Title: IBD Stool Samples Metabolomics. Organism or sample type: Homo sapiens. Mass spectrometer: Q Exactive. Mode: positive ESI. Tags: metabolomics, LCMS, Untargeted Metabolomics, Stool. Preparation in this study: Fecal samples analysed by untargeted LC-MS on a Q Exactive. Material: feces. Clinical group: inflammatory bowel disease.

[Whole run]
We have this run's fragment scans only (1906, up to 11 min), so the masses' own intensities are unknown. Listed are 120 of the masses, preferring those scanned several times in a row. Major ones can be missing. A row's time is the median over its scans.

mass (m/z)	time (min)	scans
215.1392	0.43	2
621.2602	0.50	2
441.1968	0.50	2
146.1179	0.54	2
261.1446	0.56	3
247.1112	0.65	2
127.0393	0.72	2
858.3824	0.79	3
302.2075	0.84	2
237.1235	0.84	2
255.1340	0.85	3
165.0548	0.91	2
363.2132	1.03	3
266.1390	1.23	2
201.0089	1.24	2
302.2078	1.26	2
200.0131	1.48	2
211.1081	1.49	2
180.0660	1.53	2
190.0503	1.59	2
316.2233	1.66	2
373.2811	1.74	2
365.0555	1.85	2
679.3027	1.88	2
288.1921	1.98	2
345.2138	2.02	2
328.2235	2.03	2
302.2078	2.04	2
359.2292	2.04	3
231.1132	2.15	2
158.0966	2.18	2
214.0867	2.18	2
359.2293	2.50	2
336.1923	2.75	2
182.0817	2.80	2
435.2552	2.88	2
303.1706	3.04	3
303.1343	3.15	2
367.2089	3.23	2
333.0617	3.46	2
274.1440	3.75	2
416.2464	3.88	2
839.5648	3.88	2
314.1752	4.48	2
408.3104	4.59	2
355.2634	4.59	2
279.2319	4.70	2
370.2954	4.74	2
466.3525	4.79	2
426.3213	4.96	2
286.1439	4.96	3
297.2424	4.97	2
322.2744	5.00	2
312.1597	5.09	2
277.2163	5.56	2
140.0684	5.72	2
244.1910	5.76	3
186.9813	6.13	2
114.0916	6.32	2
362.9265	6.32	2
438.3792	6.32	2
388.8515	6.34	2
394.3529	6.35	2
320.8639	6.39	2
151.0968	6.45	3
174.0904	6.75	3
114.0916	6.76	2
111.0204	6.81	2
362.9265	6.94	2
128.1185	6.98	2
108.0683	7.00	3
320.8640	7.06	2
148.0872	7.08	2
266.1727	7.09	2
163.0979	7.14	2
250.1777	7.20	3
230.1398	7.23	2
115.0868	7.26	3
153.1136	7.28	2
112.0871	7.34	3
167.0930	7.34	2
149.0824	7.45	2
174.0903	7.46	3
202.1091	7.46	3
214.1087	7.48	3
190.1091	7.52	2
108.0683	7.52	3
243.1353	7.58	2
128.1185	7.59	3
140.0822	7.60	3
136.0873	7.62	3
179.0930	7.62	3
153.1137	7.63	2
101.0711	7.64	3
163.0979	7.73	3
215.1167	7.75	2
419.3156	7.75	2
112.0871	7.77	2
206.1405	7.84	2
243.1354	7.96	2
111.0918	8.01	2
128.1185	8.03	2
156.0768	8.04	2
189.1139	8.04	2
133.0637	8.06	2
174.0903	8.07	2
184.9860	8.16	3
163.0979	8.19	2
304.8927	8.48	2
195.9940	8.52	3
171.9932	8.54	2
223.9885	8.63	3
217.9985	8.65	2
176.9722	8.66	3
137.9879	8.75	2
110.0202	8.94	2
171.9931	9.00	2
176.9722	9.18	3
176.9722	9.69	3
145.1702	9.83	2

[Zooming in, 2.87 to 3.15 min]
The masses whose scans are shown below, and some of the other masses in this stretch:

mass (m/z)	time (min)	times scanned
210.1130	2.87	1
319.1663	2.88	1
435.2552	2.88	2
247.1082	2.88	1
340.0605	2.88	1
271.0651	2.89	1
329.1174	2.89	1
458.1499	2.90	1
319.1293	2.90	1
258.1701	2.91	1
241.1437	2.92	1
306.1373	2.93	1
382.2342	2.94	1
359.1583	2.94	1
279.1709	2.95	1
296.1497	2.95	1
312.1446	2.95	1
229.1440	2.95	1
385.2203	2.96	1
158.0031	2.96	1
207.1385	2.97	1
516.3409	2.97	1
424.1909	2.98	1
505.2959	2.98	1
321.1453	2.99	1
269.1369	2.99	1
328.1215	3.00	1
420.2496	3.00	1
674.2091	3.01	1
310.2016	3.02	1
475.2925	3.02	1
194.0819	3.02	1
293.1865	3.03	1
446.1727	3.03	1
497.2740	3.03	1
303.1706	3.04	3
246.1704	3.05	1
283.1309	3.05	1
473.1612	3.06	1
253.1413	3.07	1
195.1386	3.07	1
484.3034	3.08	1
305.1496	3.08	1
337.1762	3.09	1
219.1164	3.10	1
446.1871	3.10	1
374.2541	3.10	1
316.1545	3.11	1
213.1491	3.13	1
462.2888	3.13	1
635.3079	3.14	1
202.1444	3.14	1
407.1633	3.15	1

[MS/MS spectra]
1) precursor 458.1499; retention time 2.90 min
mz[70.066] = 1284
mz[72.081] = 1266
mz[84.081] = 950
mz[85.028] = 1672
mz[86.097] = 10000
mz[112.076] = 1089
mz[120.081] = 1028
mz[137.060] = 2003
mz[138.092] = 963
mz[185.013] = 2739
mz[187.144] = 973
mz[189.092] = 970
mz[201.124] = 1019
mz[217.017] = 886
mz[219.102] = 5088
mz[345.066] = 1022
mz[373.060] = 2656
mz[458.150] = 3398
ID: Likely COC1=CC(=Cc2c(N)n3nc(CC(=O)N4CCCCC4)sc3nc2=O)C=C(OC)C1=O (C21H23N5O5S, [M+H]+). Estimated probability 0.70. Likely class: Diazanaphthalenes.
Peak assignments:
458.150 C21H24N5O5S+ precursor
373.060 C16H13N4O5S+ (loss of C5H11N)
345.066 C15H13N4O4S+ from *Cc1nn2c(N)c(C=C3C=C(OC)C(=O)C(OC)=C3)c(=O)nc2s1
219.102 C13H15O3+
217.017 C8H9O5S+
201.124 C9H17N2O3+
189.092 C12H13O2+
185.013 C5H5N4O2S+
138.092 C8H12NO+
137.060 C8H9O2+
120.081 C8H10N+
112.076 C6H10NO+ from *C(=O)N1CCCCC1
86.097 C5H12N+ from *N1CCCCC1
85.028 C4H5O2+
84.081 C5H10N+ tetrahydropyridinium (piperidine type)
72.081 C4H10N+
70.066 C4H8N+
Structure candidates for C21H23N5O5S [M+H]+, most likely first:
COC1=CC(=Cc2c(N)n3nc(CC(=O)N4CCCCC4)sc3nc2=O)C=C(OC)C1=O 0.70
other 0.30

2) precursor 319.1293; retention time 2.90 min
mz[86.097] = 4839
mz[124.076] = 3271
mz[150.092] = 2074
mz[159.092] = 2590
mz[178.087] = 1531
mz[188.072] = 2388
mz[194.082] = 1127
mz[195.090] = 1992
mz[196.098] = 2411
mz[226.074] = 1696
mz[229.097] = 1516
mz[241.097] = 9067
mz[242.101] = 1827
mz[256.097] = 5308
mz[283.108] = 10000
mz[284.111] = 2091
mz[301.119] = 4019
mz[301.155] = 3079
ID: Ion C16H19N2O5+, likely [M+H]+ of C16H18N2O5; structure open. Estimated probability 0.89.
Peak assignments:
301.119 C16H17N2O4+ (loss of H2O)
283.108 C16H15N2O3+ (loss of 2 H2O)
256.097 C15H14NO3+ (loss of CH5NO2)
241.097 C14H13N2O2+ (loss of C2H6O3)
229.097 C13H13N2O2+ (loss of C3H6O3)
226.074 C13H10N2O2+•
196.098 C10H14NO3+
195.090 C10H13NO3+•
194.082 C10H12NO3+
188.072 C11H10NO2+
178.087 C10H12NO2+
159.092 C10H11N2+
150.092 C9H12NO+
124.076 C7H10NO+
86.097 C5H12N+

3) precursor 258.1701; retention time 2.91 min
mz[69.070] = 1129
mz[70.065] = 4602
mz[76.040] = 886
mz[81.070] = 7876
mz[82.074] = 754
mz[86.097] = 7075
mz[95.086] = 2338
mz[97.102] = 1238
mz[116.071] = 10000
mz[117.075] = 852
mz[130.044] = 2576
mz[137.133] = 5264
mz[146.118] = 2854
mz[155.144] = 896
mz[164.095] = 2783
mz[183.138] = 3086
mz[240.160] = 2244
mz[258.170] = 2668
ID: Ion C13H24NO4+, likely [M+H]+ of C13H23NO4; structure open. Estimated probability 0.84.
Peak assignments:
258.170 C13H24NO4+ precursor
240.160 C13H22NO3+ (loss of H2O)
183.138 C11H19O2+ (loss of C2H5NO2)
155.144 C10H19O+
146.118 C7H16NO2+
137.133 C10H17+
116.071 C5H10NO2+
97.102 C7H13+
95.086 C7H11+
86.097 C5H12N+
81.070 C6H9+
76.040 C2H6NO2+
70.065 C4H8N+
69.070 C5H9+

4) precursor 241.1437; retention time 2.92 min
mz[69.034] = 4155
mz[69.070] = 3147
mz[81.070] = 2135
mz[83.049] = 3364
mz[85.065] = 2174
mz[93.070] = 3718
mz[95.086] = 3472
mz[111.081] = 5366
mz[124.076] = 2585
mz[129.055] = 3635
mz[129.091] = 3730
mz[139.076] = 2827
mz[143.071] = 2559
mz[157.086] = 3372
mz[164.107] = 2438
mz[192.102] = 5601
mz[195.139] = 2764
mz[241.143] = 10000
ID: Ion C13H21O4+, likely [M+H]+ of C13H20O4; structure open. Estimated probability 0.86.
Peak assignments:
241.143 C13H21O4+ precursor
195.139 C12H19O2+ (loss of CH2O2)
157.086 C8H13O3+ (loss of C5H8O)
143.071 C7H11O3+ (loss of C6H10O)
139.076 C8H11O2+
129.091 C7H13O2+
129.055 C6H9O3+
111.081 C7H11O+
95.086 C7H11+
93.070 C7H9+
85.065 C5H9O+
83.049 C5H7O+
81.070 C6H9+
69.070 C5H9+
69.034 C4H5O+

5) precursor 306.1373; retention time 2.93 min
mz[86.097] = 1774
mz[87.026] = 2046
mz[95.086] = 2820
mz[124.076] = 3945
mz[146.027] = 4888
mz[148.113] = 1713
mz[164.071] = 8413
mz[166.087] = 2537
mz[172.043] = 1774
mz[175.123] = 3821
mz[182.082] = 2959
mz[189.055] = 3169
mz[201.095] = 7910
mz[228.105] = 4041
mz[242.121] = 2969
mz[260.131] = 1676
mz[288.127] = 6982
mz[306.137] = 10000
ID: Ion C13H24NO5S+, likely [M+H]+ of C13H23NO5S; structure open. Estimated probability 0.88.
Peak assignments:
306.137 C13H24NO5S+ precursor
288.127 C13H22NO4S+ (loss of H2O)
260.131 C12H22NO3S+ (loss of CH2O2)
242.121 C12H20NO2S+ (loss of CH2O2 + H2O)
228.105 C11H18NO2S+ (loss of C2H6O3)
201.095 C10H17O2S+
182.082 C9H12NO3+
172.043 C7H10NO2S+
166.087 C9H12NO2+
164.071 C9H10NO2+
148.113 C10H14N+
146.027 C5H8NO2S+
124.076 C7H10NO+
95.086 C7H11+
87.026 C4H7S+
86.097 C5H12N+

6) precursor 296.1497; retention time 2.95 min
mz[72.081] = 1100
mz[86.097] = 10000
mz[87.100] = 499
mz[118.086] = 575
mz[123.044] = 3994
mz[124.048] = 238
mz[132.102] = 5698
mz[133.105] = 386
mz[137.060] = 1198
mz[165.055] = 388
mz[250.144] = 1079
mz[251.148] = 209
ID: [M+H]+ of C15H21NO5; a weak lead is CCC(C)C(NC(=O)CCc1ccc(O)c(O)c1)C(=O)O or something close to it. Estimated probability 0.51. Likely class: Carboxylic acids and derivatives.
Peak assignments:
250.144 C14H20NO3+ (loss of CH2O2)
137.060 C8H9O2+
132.102 C6H14NO2+
123.044 C7H7O2+
118.086 C5H12NO2+
86.097 C5H12N+
72.081 C4H10N+
Structure candidates for C15H21NO5 [M+H]+, most likely first:
CCC(C)C(NC(=O)CCc1ccc(O)c(O)c1)C(=O)O 0.40
CC(C)CC(NC(=O)CCc1ccc(O)c(O)c1)C(=O)O 0.04
other 0.56

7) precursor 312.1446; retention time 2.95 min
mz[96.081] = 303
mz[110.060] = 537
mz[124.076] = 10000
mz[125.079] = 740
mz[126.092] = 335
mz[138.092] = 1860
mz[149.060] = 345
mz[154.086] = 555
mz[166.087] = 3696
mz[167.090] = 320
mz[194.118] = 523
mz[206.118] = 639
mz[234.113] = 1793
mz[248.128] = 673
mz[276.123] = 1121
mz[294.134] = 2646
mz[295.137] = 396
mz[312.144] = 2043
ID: Ion formula C15H22NO6+; adduct and structure open. Estimated probability 0.99.
Peak assignments:
312.144 C15H22NO6+ precursor
294.134 C15H20NO5+ (loss of H2O)
276.123 C15H18NO4+ (loss of 2 H2O)
248.128 C14H18NO3+ (loss of CH2O2 + H2O)
234.113 C13H16NO3+ (loss of C2H6O3)
206.118 C12H16NO2+
194.118 C11H16NO2+
166.087 C9H12NO2+
154.086 C8H12NO2+
138.092 C8H12NO+
124.076 C7H10NO+
110.060 C6H8NO+

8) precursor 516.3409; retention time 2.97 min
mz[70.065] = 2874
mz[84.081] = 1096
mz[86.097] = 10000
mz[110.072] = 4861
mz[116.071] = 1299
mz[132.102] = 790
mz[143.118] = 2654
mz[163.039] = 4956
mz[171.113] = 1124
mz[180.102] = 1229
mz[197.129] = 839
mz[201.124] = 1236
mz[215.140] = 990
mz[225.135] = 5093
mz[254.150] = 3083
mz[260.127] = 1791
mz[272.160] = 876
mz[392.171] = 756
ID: Fragments with one fitting formula: 171.113 C8H15N2O2+, 143.118 C7H15N2O+, 132.102 C6H14NO2+, 116.071 C5H10NO2+, 110.072 C5H8N3+, 86.097 C5H12N+, 84.081 C5H10N+, 70.065 C4H8N+. Commonly read as 110.072 (histidine immonium), 86.097 (leucine or isoleucine immonium), 70.065 (proline immonium), though other structures fit.

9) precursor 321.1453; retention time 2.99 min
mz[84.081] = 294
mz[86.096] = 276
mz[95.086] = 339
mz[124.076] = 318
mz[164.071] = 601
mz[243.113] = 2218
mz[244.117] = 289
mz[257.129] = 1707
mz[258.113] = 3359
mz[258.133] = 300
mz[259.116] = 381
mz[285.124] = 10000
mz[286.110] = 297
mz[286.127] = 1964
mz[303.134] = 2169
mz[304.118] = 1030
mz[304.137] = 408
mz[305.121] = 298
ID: Ion C16H21N2O5+, likely [M+H]+ of C16H20N2O5; structure open. Estimated probability 0.89.
Peak assignments:
304.118 C16H18NO5+ (loss of NH3)
303.134 C16H19N2O4+ (loss of H2O)
285.124 C16H17N2O3+ (loss of 2 H2O)
258.113 C15H16NO3+ (loss of CH5NO2)
257.129 C15H17N2O2+ (loss of CH2O2 + H2O)
243.113 C14H15N2O2+ (loss of C2H6O3)
164.071 C9H10NO2+

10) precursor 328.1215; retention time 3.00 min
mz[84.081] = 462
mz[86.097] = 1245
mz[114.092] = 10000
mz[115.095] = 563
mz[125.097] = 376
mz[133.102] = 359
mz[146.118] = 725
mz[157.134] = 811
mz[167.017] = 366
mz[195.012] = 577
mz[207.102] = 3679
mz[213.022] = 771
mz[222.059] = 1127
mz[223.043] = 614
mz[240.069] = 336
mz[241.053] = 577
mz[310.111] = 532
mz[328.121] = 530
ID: Ion C15H22NO5S+, likely [M+H]+ of C15H21NO5S; structure open. Estimated probability 0.91.
Peak assignments:
328.121 C15H22NO5S+ precursor
310.111 C15H20NO4S+ (loss of H2O)
241.053 C11H13O4S+ (loss of C4H9NO)
223.043 C11H11O3S+
222.059 C11H12NO2S+
213.022 C9H9O4S+
207.102 C12H15O3+
195.012 C9H7O3S+
146.118 C7H16NO2+
114.092 C6H12NO+
86.097 C5H12N+
84.081 C5H10N+

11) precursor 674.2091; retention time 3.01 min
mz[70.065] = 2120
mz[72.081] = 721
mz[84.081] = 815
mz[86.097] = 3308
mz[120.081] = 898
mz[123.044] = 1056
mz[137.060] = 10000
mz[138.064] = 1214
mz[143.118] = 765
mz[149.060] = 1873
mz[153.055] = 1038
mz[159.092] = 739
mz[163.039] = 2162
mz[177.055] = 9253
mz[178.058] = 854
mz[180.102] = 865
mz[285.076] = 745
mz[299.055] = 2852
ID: Ion formula C32H36NO15+; adduct and structure open. Estimated probability 0.96.
Peak assignments:
299.055 C16H11O6+
285.076 C16H13O5+
180.102 C10H14NO2+
177.055 C10H9O3+
163.039 C9H7O3+
153.055 C8H9O3+
149.060 C9H9O2+
137.060 C8H9O2+
123.044 C7H7O2+

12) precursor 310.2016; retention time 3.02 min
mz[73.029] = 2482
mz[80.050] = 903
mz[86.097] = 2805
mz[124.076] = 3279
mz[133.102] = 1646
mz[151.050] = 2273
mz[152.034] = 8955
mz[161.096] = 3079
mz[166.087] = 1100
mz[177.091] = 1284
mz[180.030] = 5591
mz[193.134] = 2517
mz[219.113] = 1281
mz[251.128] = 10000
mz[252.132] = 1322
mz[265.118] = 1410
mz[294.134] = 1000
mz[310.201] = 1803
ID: Ion formula C17H28NO4+; adduct and structure open. Estimated probability 0.94.
Peak assignments:
310.201 C17H28NO4+ precursor
251.128 C14H19O4+ (loss of C3H9N)
177.091 C11H13O2+
166.087 C9H12NO2+
161.096 C11H13O+
152.034 C7H6NO3+
133.102 C10H13+
124.076 C7H10NO+
86.097 C5H12N+
80.050 C5H6N+
73.029 C3H5O2+

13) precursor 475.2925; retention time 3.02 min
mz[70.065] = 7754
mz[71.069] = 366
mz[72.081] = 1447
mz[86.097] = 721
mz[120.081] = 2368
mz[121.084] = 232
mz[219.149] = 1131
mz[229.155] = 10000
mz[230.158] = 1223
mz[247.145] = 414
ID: Ion formula C25H39N4O5+; adduct and structure open. Estimated probability 1.00. Likely class: Polypeptides.
Peak assignments:
247.145 C14H19N2O2+
229.155 C11H21N2O3+
219.149 C13H19N2O+
120.081 C8H10N+
86.097 C5H12N+
72.081 C4H10N+
70.065 C4H8N+

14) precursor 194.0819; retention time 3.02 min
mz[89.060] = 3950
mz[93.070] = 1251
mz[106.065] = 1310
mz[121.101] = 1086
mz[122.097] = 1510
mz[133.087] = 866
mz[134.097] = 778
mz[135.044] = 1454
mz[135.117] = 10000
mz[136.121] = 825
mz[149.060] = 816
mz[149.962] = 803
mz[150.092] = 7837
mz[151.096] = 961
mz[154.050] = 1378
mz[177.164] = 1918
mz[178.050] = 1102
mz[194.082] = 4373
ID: Losses from the precursor: CO2 to 150.092. Fragments with one fitting formula: 154.050 C7H8NO3+, 150.092 C9H12NO+, 134.097 C9H12N+, 122.097 C8H12N+, 106.065 C7H8N+, 93.070 C7H9+.

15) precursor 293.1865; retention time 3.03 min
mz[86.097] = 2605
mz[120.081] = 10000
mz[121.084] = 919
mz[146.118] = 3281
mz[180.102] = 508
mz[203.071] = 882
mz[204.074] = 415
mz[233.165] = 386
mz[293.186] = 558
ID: Ion C16H25N2O3+, likely [M+H]+ of C16H24N2O3; structure open. Estimated probability 0.99. Likely class: Carboxylic acids and derivatives.
Peak assignments:
293.186 C16H25N2O3+ precursor
180.102 C10H14NO2+
146.118 C7H16NO2+
120.081 C8H10N+
86.097 C5H12N+
Structure candidates for C16H24N2O3 [M+H]+, most likely first:
COC(=O)C(CC(C)C)NC(=O)C(N)Cc1ccccc1 0.46
COC(=O)C(Cc1ccccc1)NC(=O)C(N)CC(C)C 0.07
CCC(C)C(NC(=O)C(N)Cc1ccccc1)C(=O)OC (in silico) 0.03
other 0.44

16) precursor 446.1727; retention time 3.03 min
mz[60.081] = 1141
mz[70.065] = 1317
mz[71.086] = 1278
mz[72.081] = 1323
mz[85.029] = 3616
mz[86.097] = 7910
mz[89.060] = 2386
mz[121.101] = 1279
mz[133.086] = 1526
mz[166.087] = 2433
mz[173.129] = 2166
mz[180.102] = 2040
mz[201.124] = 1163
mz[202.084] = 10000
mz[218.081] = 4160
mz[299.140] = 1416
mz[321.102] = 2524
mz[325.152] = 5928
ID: Fragments with one fitting formula: 173.129 C8H17N2O2+, 166.087 C9H12NO2+, 133.086 C6H13O3+, 121.101 C9H13+, 89.060 C4H9O2+, 86.097 C5H12N+, 85.029 C4H5O2+, 72.081 C4H10N+, 71.086 C5H11+, 70.065 C4H8N+, 60.081 C3H10N+. Commonly read as 133.086 (polyethylene glycol unit), 89.060 (polyethylene glycol unit), 86.097 (leucine or isoleucine immonium), though other structures fit. Formula candidates: C15H33N3O8PS+, score 0.10; C20H29N3NaO5S+, score 0.08.

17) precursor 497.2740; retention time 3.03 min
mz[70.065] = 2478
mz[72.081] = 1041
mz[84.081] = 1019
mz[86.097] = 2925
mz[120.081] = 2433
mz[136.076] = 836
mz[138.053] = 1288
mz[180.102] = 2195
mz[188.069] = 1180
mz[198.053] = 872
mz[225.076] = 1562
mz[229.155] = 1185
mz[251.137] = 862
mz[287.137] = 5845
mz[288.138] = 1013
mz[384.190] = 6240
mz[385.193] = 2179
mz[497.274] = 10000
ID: Ion C25H38N4NaO5+, likely [M+Na]+ of C25H38N4O5; structure open. Estimated probability 0.95. Likely class: Polypeptides.
Peak assignments:
497.274 C25H38N4NaO5+ precursor
384.190 C19H27N3NaO4+
287.137 C14H20N2NaO3+
251.137 C11H20N2NaO3+
229.155 C11H21N2O3+
198.053 C10H9NNaO2+
188.069 C9H11NNaO2+
180.102 C10H14NO2+
138.053 C5H9NNaO2+
136.076 C8H10NO+
120.081 C8H10N+
86.097 C5H12N+
84.081 C5H10N+
72.081 C4H10N+
70.065 C4H8N+
Structure candidates for C25H38N4O5 [M+Na]+, most likely first:
CCC(C)C(NC(=O)C1CCCN1C(=O)C(Cc1ccccc1)NC(=O)C(N)C(C)C)C(=O)O (in silico) 0.07
CC(C)CC(NC(=O)C1CCCN1C(=O)C(Cc1ccccc1)NC(=O)C(N)C(C)C)C(=O)O (in silico) 0.06
other 0.87

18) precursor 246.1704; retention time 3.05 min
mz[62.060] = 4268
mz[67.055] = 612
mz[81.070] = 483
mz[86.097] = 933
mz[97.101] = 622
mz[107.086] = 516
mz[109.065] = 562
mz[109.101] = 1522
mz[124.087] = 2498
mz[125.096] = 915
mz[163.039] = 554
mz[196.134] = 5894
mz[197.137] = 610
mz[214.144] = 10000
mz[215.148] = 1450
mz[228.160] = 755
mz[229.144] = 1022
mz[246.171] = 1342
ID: Ion formula C12H24NO4+; adduct and structure open. Estimated probability 1.00.
Peak assignments:
246.171 C12H24NO4+ precursor
229.144 C12H21O4+ (loss of NH3)
228.160 C12H22NO3+ (loss of H2O)
214.144 C11H20NO3+ (loss of CH4O)
196.134 C11H18NO2+
125.096 C8H13O+
109.101 C8H13+
109.065 C7H9O+
107.086 C8H11+
97.101 C7H13+
86.097 C5H12N+
81.070 C6H9+
67.055 C5H7+
62.060 C2H8NO+

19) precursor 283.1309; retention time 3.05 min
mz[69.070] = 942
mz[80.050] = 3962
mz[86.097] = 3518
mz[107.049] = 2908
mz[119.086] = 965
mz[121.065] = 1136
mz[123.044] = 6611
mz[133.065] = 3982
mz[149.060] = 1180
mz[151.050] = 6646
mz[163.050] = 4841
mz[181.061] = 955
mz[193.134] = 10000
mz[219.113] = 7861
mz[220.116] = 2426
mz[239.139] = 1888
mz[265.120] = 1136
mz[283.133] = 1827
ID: Losses from the precursor: H2O to 265.120. Fragments with one fitting formula: 123.044 C7H7O2+, 121.065 C8H9O+, 119.086 C9H11+, 107.049 C7H7O+, 86.097 C5H12N+, 80.050 C5H6N+, 69.070 C5H9+. Commonly read as 86.097 (leucine or isoleucine immonium), though other structures fit.

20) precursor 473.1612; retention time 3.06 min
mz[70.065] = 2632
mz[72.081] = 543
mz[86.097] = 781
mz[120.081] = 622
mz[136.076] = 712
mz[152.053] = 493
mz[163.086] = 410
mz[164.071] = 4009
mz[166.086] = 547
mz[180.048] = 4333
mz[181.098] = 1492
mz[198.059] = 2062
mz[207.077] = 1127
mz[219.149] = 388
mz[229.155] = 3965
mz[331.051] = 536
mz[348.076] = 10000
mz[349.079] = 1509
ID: Fragments with one fitting formula: 136.076 C8H10NO+, 120.081 C8H10N+, 86.097 C5H12N+, 72.081 C4H10N+, 70.065 C4H8N+. Commonly read as 70.065 (proline immonium), though other structures fit.

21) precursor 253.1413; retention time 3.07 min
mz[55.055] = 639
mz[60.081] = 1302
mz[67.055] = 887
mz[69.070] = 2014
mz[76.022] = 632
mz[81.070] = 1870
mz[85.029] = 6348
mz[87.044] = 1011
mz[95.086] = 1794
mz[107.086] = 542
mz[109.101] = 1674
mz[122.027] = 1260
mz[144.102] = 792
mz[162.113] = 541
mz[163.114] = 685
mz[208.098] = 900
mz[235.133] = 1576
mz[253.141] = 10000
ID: Tentative composition C12H22NaO4+. The call may need more than this one scan. Estimated probability 0.77.
Peak assignments:
253.141 C12H22NaO4+ precursor
109.101 C8H13+
107.086 C8H11+
95.086 C7H11+
87.044 C4H7O2+
85.029 C4H5O2+
81.070 C6H9+
69.070 C5H9+
67.055 C5H7+
55.055 C4H7+

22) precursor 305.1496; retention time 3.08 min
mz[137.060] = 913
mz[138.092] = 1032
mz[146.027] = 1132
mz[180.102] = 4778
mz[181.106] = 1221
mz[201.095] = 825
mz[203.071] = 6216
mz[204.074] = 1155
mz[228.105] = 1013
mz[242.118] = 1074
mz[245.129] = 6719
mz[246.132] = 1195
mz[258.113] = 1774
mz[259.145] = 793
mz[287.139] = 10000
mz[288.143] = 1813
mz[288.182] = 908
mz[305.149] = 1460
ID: Ion C16H21N2O4+, likely [M+H]+ of C16H20N2O4; structure open. Estimated probability 0.92.
Peak assignments:
305.149 C16H21N2O4+ precursor
287.139 C16H19N2O3+ (loss of H2O)
259.145 C15H19N2O2+ (loss of CH2O2)
258.113 C15H16NO3+ (loss of CH5NO)
245.129 C14H17N2O2+ (loss of C2H4O2)
242.118 C15H16NO2+ (loss of CH5NO2)
203.071 C12H11O3+
180.102 C10H14NO2+
138.092 C8H12NO+
137.060 C8H9O2+
Structure candidates for C16H20N2O4 [M+H]+, most likely first:
CCC1=C(C=C2NC(=O)C(CCC(=O)O)=C2C)NC(=O)C1C 0.08
CCC1C(=O)NC(C=C2NC(=O)C(CCC(=O)O)=C2C)=C1C 0.08
other 0.84

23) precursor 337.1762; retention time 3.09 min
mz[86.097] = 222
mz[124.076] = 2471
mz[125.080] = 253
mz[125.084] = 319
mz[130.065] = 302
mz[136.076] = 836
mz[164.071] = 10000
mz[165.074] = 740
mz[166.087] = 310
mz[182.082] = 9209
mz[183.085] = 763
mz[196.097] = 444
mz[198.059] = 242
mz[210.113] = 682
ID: Tentative composition C17H25N2O5+. This ion alone may not settle the call. Estimated probability 0.86.
Peak assignments:
210.113 C11H16NO3+
196.097 C10H14NO3+
182.082 C9H12NO3+
164.071 C9H10NO2+
136.076 C8H10NO+
124.076 C7H10NO+

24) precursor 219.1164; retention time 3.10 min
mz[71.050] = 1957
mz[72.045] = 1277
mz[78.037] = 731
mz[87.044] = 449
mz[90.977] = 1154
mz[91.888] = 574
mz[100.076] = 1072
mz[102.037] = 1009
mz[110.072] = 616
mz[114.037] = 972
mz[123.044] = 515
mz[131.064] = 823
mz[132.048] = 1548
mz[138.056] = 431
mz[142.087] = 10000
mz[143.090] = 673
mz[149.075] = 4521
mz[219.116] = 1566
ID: Ion C9H19N2O2S+, likely [M+H]+ of C9H18N2O2S; structure open. Estimated probability 0.94. Likely class: Carboxylic acids and derivatives.
Peak assignments:
219.116 C9H19N2O2S+ precursor
149.075 C5H13N2OS+ (loss of C4H6O)
142.087 C7H12NO2+ (loss of C2H7NS)
132.048 C5H10NOS+ (loss of C4H9NO)
131.064 C5H11N2S+ (loss of C4H8O2)
114.037 C5H8NS+
102.037 C4H8NS+
100.076 C5H10NO+
87.044 C4H7O2+
78.037 C2H8NS+
72.045 C3H6NO+
71.050 C4H7O+
Structure candidates for C9H18N2O2S [M+H]+, most likely first:
CC(C)C(=O)NCCC(=O)NCCS (in silico) 0.16
N-[3-oxo-3-(2-sulfanylethylamino)propyl]butanamide, CCCC(=O)NCCC(=O)NCCS 0.08
other 0.76

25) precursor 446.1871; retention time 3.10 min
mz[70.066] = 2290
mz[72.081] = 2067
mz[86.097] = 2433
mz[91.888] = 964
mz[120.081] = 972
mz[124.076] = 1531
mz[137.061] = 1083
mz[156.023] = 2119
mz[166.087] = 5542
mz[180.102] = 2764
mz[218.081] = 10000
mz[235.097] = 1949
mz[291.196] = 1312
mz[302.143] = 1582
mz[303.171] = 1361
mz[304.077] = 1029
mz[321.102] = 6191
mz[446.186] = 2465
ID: Fragments with one fitting formula: 124.076 C7H10NO+, 120.081 C8H10N+, 86.097 C5H12N+, 72.081 C4H10N+, 70.066 C4H8N+. Commonly read as 86.097 (leucine or isoleucine immonium), 70.066 (proline immonium), though other structures fit.

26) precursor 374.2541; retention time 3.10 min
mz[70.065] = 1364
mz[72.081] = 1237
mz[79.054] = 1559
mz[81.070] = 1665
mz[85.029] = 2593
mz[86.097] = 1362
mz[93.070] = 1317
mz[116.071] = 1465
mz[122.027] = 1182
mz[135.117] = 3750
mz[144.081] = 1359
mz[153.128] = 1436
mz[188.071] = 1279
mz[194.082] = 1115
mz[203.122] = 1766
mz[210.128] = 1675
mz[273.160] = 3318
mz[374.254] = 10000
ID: Lipid: CAR 12:1;O2 (C19H35NO6, [M+H]+).
Peak assignments:
374.254 C19H36NO6+ precursor
194.082 C10H12NO3+
188.071 C11H10NO2+
153.128 C10H17O+
144.081 C10H10N+
135.117 C10H15+
116.071 C5H10NO2+
93.070 C7H9+
86.097 C5H12N+
85.029 C4H5O2+
81.070 C6H9+
79.054 C6H7+
72.081 C4H10N+
70.065 C4H8N+

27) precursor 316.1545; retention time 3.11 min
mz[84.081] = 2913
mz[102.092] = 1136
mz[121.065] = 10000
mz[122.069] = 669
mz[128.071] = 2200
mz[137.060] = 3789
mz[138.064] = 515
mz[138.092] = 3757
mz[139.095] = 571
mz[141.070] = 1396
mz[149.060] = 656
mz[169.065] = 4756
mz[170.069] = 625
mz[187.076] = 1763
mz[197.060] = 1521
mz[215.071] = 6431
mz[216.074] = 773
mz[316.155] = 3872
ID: Ion C18H22NO4+, likely [M+H]+ of C18H21NO4; structure open. Estimated probability 0.84.
Peak assignments:
316.155 C18H22NO4+ precursor
215.071 C13H11O3+
197.060 C13H9O2+
187.076 C12H11O2+
169.065 C12H9O+
149.060 C9H9O2+
141.070 C11H9+
138.092 C8H12NO+
137.060 C8H9O2+
128.071 C6H10NO2+
121.065 C8H9O+
102.092 C5H12NO+
84.081 C5H10N+

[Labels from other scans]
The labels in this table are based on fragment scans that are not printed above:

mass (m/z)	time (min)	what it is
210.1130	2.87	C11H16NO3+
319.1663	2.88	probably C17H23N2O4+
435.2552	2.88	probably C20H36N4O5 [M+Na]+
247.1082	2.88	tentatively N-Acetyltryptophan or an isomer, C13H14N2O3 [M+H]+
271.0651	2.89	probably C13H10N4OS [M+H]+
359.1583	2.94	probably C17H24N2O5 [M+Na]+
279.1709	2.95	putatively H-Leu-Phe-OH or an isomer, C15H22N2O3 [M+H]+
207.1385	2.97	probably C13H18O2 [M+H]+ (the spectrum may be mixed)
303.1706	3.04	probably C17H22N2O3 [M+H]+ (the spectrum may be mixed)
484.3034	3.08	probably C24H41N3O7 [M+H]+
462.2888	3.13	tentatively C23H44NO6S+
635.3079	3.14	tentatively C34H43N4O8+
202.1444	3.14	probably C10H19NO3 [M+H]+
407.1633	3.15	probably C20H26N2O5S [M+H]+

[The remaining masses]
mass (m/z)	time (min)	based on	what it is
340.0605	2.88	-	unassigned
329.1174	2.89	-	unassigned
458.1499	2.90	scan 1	likely COC1=CC(=Cc2c(N)n3nc(CC(=O)N4CCCCC4)sc3nc2=O)C=C(OC)C1=O, C21H23N5O5S [M+H]+
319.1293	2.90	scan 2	probably C16H18N2O5 [M+H]+
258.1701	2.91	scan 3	probably C13H23NO4 [M+H]+
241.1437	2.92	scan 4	probably C13H20O4 [M+H]+
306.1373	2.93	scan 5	probably C13H23NO5S [M+H]+
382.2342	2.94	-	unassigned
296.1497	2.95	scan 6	tentatively CCC(C)C(NC(=O)CCc1ccc(O)c(O)c1)C(=O)O or an isomer, C15H21NO5 [M+H]+
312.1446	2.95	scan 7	C15H22NO6+
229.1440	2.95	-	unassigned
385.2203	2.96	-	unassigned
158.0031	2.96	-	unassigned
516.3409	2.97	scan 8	unassigned
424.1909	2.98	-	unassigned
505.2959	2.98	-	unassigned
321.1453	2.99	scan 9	probably C16H20N2O5 [M+H]+
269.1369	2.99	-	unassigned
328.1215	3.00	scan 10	probably C15H21NO5S [M+H]+
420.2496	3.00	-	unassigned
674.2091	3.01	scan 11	C32H36NO15+
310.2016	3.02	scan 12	C17H28NO4+
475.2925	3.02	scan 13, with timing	probably [M+H]+ of the molecule that gives 497.2740 (C25H38N4O5)
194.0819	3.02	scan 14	unassigned
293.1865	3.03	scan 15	probably C16H24N2O3 [M+H]+
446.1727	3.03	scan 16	unassigned
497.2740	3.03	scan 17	probably C25H38N4O5 [M+Na]+
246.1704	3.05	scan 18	C12H24NO4+
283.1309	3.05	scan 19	unassigned
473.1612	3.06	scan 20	unassigned
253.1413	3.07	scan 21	tentatively C12H22NaO4+
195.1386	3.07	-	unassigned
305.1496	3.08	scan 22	probably C16H20N2O4 [M+H]+
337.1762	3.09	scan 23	tentatively C17H25N2O5+
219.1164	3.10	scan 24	probably C9H18N2O2S [M+H]+
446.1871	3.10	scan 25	unassigned
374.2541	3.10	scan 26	CAR 12:1;O2, C19H35NO6 [M+H]+
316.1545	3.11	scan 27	probably C18H21NO4 [M+H]+
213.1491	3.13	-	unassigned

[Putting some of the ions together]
- At 3.03 min, 2 masses probably come from one molecule, C25H38N4O5: 497.2740 [M+Na]+ and 475.2925 [M+H]+.